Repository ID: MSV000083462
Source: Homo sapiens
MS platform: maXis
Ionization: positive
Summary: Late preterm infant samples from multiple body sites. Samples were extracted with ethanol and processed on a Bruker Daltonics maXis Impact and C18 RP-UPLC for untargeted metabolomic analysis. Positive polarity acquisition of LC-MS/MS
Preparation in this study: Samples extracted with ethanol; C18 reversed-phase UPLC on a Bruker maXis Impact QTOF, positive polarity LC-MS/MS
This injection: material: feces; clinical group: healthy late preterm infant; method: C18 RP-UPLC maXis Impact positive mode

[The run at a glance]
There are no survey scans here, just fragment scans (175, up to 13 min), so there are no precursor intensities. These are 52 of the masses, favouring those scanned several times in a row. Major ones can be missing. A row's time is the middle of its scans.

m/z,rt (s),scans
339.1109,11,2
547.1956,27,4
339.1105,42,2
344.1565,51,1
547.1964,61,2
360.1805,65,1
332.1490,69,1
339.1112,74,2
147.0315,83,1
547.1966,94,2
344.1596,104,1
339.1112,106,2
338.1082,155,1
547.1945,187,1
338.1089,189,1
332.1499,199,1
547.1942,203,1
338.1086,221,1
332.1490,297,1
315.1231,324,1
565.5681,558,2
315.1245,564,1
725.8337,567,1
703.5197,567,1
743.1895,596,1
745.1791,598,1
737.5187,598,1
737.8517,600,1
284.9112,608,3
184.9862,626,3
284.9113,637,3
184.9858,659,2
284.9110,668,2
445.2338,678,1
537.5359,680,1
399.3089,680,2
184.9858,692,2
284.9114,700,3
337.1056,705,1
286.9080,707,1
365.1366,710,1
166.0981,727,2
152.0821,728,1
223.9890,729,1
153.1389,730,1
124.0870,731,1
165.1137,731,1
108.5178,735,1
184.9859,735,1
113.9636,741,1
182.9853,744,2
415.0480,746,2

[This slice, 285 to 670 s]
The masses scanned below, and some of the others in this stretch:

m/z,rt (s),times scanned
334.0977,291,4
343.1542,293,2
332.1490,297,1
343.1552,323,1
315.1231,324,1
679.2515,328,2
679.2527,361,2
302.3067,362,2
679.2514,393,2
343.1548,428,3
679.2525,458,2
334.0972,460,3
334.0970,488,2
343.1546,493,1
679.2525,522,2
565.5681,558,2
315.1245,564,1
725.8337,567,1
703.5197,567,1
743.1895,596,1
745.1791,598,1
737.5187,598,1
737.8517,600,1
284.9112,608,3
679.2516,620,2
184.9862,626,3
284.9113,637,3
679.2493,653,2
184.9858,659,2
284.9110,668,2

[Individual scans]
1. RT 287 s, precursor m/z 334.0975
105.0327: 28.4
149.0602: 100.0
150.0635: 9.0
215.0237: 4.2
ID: Formula: undetermined. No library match.

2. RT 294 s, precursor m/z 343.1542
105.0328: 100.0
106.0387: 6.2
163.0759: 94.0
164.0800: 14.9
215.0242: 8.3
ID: [M+H]+ of C20H22O5; best candidate, uncertain: Di(propylene glycol) dibenzoate, CC(COCC(C)OC(=O)c1ccccc1)OC(=O)c1ccccc1. (p = 0.61). Likely class: Benzene and substituted derivatives.
Ranked candidates for C20H22O5 [M+H]+:
- Di(propylene glycol) dibenzoate, CC(COCC(C)OC(=O)c1ccccc1)OC(=O)c1ccccc1: 0.61
- 2-(2-benzoyloxypropoxy)propyl benzoate, CC(COC(=O)c1ccccc1)OCC(C)OC(=O)c1ccccc1: 0.11
- 3-(3-benzoyloxypropoxy)propyl benzoate, O=C(OCCCOCCCOC(=O)c1ccccc1)c1ccccc1: 0.10
- 2-(1-benzoyloxypropan-2-yloxy)propyl benzoate, CC(COC(=O)c1ccccc1)OC(C)COC(=O)c1ccccc1: 0.09
- not listed: 0.09
Assigned peaks:
- 105.0328 = C7H5O+
- 163.0759 = C10H11O2+

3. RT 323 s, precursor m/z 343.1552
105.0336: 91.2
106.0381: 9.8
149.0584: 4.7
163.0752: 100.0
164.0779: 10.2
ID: [M+H]+ of C20H22O5; best candidate, uncertain: Di(propylene glycol) dibenzoate, CC(COCC(C)OC(=O)c1ccccc1)OC(=O)c1ccccc1. (p = 0.61). Likely class: Benzene and substituted derivatives.
Ranked candidates for C20H22O5 [M+H]+:
- Di(propylene glycol) dibenzoate, CC(COCC(C)OC(=O)c1ccccc1)OC(=O)c1ccccc1: 0.61
- 2-(2-benzoyloxypropoxy)propyl benzoate, CC(COC(=O)c1ccccc1)OCC(C)OC(=O)c1ccccc1: 0.11
- 3-(3-benzoyloxypropoxy)propyl benzoate, O=C(OCCCOCCCOC(=O)c1ccccc1)c1ccccc1: 0.10
- 2-(1-benzoyloxypropan-2-yloxy)propyl benzoate, CC(COC(=O)c1ccccc1)OC(C)COC(=O)c1ccccc1: 0.09
- not listed: 0.09
Assigned peaks:
- 105.0336 = C7H5O+
- 149.0584 = C9H9O2+
- 163.0752 = C10H11O2+

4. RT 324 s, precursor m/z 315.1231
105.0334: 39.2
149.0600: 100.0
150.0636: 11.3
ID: [M+H]+ of C18H18O5; best candidate, uncertain: Diethylene glycol dibenzoate, O=C(OCCOCCOC(=O)c1ccccc1)c1ccccc1. (p = 0.56).
Ranked candidates for C18H18O5 [M+H]+:
- Diethylene glycol dibenzoate, O=C(OCCOCCOC(=O)c1ccccc1)c1ccccc1: 0.56
- not listed: 0.44
Assigned peaks:
- 105.0334 = C7H5O+
- 149.0600 = C9H9O2+

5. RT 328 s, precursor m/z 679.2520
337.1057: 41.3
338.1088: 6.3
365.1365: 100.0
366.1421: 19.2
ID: Tentative formulas, best first: C40H39O10+ 0.12. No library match.

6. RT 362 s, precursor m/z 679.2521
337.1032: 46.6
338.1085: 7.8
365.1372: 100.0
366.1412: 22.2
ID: Tentative formulas, best first: C40H39O10+ 0.20. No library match.

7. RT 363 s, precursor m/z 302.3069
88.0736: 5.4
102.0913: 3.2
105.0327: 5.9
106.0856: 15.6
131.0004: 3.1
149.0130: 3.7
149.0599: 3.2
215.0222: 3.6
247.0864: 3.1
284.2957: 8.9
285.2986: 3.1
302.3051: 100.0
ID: Composition C18H40NO2+; not identified further.

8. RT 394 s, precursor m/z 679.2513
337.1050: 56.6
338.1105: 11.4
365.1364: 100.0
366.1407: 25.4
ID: Ion formula probably C38H40NaO10+. Another ion of the same compound would help confirm this. (p = 0.65)

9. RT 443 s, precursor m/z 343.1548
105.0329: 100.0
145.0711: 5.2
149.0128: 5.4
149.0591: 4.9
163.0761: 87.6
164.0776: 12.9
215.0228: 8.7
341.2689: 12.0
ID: [M+H]+ of C20H22O5; best candidate, uncertain: Di(propylene glycol) dibenzoate, CC(COCC(C)OC(=O)c1ccccc1)OC(=O)c1ccccc1. (p = 0.60). Likely class: Benzene and substituted derivatives.
Ranked candidates for C20H22O5 [M+H]+:
- Di(propylene glycol) dibenzoate, CC(COCC(C)OC(=O)c1ccccc1)OC(=O)c1ccccc1: 0.60
- 2-(2-benzoyloxypropoxy)propyl benzoate, CC(COC(=O)c1ccccc1)OCC(C)OC(=O)c1ccccc1: 0.11
- 3-(3-benzoyloxypropoxy)propyl benzoate, O=C(OCCCOCCCOC(=O)c1ccccc1)c1ccccc1: 0.10
- 2-(1-benzoyloxypropan-2-yloxy)propyl benzoate, CC(COC(=O)c1ccccc1)OC(C)COC(=O)c1ccccc1: 0.09
- not listed: 0.10
Assigned peaks:
- 105.0329 = C7H5O+
- 149.0591 = C9H9O2+
- 163.0761 = C10H11O2+

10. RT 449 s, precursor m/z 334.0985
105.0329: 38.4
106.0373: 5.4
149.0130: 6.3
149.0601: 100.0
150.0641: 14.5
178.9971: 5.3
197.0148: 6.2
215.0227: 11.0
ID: Formula: undetermined. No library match.

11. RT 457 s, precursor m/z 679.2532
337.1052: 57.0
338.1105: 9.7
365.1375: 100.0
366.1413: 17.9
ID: Tentative formulas, best first: C40H39O10+ 0.18. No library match.

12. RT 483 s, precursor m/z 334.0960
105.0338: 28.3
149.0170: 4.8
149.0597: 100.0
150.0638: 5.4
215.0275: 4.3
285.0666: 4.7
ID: Formula: undetermined. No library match.

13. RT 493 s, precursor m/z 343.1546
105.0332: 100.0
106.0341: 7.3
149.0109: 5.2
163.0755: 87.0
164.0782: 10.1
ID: [M+H]+ of C20H22O5; best candidate, uncertain: Di(propylene glycol) dibenzoate, CC(COCC(C)OC(=O)c1ccccc1)OC(=O)c1ccccc1. (p = 0.61). Likely class: Benzene and substituted derivatives.
Ranked candidates for C20H22O5 [M+H]+:
- Di(propylene glycol) dibenzoate, CC(COCC(C)OC(=O)c1ccccc1)OC(=O)c1ccccc1: 0.61
- 2-(2-benzoyloxypropoxy)propyl benzoate, CC(COC(=O)c1ccccc1)OCC(C)OC(=O)c1ccccc1: 0.11
- 3-(3-benzoyloxypropoxy)propyl benzoate, O=C(OCCCOCCCOC(=O)c1ccccc1)c1ccccc1: 0.10
- 2-(1-benzoyloxypropan-2-yloxy)propyl benzoate, CC(COC(=O)c1ccccc1)OC(C)COC(=O)c1ccccc1: 0.09
- not listed: 0.09
Assigned peaks:
- 105.0332 = C7H5O+
- 163.0755 = C10H11O2+

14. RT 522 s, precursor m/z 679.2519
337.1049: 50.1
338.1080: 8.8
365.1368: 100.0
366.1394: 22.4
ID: Tentative formulas, best first: C40H39O10+ 0.13. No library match.

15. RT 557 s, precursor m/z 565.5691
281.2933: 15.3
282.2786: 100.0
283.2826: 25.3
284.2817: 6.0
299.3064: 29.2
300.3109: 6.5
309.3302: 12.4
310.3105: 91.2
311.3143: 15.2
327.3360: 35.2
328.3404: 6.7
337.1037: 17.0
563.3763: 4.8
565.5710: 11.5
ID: [M+H]+ of C36H72N2O2; probably N-[2-(hexadecanoylamino)ethyl]octadecanamide, CCCCCCCCCCCCCCCCCC(=O)NCCNC(=O)CCCCCCCCCCCCCCC or a near isomer. (p = 0.73). Likely class: Fatty Acyls.
Assigned peaks:
- 281.2933 = C18H37N2+
- 282.2786 = C18H36NO+
- 299.3064 = C18H39N2O+
- 309.3302 = C20H41N2+
- 310.3105 = C20H40NO+
- 327.3360 = C20H43N2O+
- 565.5710 = C36H73N2O2+ (precursor)

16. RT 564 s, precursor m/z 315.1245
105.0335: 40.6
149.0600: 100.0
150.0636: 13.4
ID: [M+H]+ of C18H18O5; probably Diethylene glycol dibenzoate, O=C(OCCOCCOC(=O)c1ccccc1)c1ccccc1 or a near isomer. (p = 0.89).
Ranked candidates for C18H18O5 [M+H]+:
- Diethylene glycol dibenzoate, O=C(OCCOCCOC(=O)c1ccccc1)c1ccccc1: 0.45
- not listed: 0.55
Assigned peaks:
- 105.0335 = C7H5O+
- 149.0600 = C9H9O2+

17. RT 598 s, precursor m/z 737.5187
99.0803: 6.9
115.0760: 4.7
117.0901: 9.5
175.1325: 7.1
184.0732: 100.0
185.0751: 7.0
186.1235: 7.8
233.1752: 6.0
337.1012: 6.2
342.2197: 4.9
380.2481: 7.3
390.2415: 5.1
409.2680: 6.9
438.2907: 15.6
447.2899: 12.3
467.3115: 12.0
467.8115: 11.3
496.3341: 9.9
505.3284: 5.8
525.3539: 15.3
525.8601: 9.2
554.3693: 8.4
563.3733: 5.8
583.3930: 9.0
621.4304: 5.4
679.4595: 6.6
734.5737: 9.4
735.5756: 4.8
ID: Tentatively the lipid SM 36:6;O3 (C41H73N2O7P, [M+H]+). This scan alone may not settle the call. (p = 0.66).
Assigned peaks:
- 99.0803 = C6H11O+
- 115.0760 = C6H11O2+
- 117.0901 = C6H13O2+
- 175.1325 = C9H19O3+
- 184.0732 = C5H15NO4P+
- 233.1752 = C12H25O4+
- 583.3930 = C31H56N2O6P+
- 621.4304 = C36H62O6P+

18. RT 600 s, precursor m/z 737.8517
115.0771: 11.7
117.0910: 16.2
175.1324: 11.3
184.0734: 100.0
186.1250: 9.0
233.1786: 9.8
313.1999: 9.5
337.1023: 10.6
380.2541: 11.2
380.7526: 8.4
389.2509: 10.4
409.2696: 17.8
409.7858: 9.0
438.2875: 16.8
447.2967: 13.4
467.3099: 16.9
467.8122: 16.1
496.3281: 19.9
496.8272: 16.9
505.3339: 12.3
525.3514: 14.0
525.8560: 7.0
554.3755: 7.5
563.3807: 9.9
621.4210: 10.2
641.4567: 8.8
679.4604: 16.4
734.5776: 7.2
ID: Low-mass fragments fit 115.0771 C6H11O2+. Formula: undetermined. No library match.

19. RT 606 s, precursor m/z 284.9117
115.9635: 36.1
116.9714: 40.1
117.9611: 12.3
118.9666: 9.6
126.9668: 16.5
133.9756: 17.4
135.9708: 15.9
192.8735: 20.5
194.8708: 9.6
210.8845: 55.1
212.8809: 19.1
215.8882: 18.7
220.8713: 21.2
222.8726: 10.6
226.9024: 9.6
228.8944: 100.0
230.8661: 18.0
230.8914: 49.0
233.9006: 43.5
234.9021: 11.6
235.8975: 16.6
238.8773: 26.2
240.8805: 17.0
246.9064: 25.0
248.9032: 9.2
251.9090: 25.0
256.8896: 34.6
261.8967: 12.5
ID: Likely inorganic or metal-containing ion. (p = 0.80)

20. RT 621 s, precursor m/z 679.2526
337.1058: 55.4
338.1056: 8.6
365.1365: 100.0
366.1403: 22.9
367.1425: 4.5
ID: Tentative formulas, best first: C40H39O10+ 0.14. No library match.

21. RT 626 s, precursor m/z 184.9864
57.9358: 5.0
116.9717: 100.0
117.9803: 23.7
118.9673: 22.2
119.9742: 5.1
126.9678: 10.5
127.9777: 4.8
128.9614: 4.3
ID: Likely inorganic or metal-containing ion. (p = 0.80)

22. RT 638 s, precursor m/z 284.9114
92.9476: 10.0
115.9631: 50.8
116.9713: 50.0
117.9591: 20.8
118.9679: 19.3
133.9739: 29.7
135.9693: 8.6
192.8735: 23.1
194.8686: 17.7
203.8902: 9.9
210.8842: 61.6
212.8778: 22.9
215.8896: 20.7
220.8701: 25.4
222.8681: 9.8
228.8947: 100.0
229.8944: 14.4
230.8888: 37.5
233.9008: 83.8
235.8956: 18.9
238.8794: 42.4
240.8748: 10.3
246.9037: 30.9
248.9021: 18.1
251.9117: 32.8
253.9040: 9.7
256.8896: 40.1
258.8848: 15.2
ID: Likely inorganic or metal-containing ion. (p = 0.80)

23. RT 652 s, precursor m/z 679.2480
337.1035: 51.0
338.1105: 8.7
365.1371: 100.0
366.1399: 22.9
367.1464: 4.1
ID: Tentative formulas, best first: C29H43O18+ 0.30. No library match.

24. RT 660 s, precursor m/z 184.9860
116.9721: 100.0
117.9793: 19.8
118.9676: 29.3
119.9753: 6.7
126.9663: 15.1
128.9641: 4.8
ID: Likely inorganic or metal-containing ion. (p = 0.80)

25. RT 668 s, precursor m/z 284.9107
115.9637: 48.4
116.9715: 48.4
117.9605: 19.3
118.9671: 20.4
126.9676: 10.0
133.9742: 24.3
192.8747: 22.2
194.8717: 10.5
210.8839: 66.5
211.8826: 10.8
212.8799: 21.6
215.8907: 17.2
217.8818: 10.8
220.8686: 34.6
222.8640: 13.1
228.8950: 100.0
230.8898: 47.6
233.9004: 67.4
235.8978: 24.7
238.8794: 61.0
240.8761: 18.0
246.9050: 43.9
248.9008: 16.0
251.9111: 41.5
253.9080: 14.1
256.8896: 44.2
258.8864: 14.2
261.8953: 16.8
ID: Likely inorganic or metal-containing ion. (p = 0.80)

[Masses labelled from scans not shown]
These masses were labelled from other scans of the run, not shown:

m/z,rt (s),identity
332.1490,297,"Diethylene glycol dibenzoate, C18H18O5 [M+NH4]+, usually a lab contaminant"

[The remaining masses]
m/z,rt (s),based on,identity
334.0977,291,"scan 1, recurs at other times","unassigned (perhaps background, or a peak's tail)"
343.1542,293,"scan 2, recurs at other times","tentatively Di(propylene glycol) dibenzoate, C20H22O5 [M+H]+, usually a lab contaminant (perhaps background, or a peak's tail)"
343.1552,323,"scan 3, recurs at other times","tentatively Di(propylene glycol) dibenzoate, C20H22O5 [M+H]+, usually a lab contaminant (perhaps background, or a peak's tail)"
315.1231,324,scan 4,"tentatively Diethylene glycol dibenzoate, C18H18O5 [M+H]+, usually a lab contaminant"
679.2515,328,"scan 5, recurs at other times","unassigned (perhaps background, or a peak's tail)"
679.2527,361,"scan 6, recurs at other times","unassigned (perhaps background, or a peak's tail)"
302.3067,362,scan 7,probably C18H40NO2+
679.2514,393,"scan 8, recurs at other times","tentatively C38H40NaO10+ (perhaps background, or a peak's tail)"
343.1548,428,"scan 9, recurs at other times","tentatively Di(propylene glycol) dibenzoate, C20H22O5 [M+H]+, usually a lab contaminant (perhaps background, or a peak's tail)"
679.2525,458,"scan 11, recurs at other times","unassigned (perhaps background, or a peak's tail)"
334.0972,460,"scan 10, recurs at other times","unassigned (perhaps background, or a peak's tail)"
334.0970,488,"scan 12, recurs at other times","unassigned (perhaps background, or a peak's tail)"
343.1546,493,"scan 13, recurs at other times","tentatively Di(propylene glycol) dibenzoate, C20H22O5 [M+H]+, usually a lab contaminant (perhaps background, or a peak's tail)"
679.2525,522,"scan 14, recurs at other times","unassigned (perhaps background, or a peak's tail)"
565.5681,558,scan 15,"likely N-[2-(hexadecanoylamino)ethyl]octadecanamide or an isomer, C36H72N2O2 [M+H]+, usually a lab contaminant"
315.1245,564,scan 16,"likely Diethylene glycol dibenzoate or an isomer, C18H18O5 [M+H]+, usually a lab contaminant"
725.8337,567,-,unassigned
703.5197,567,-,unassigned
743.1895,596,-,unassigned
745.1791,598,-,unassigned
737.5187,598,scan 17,"tentatively SM 36:6;O3, C41H73N2O7P [M+H]+"
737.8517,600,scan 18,unassigned
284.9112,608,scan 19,probably an inorganic or metal-containing ion
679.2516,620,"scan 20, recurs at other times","unassigned (perhaps background, or a peak's tail)"
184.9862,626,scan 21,probably an inorganic or metal-containing ion
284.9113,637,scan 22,probably an inorganic or metal-containing ion
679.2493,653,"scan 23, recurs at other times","unassigned (perhaps background, or a peak's tail)"
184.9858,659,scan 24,probably an inorganic or metal-containing ion
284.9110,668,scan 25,probably an inorganic or metal-containing ion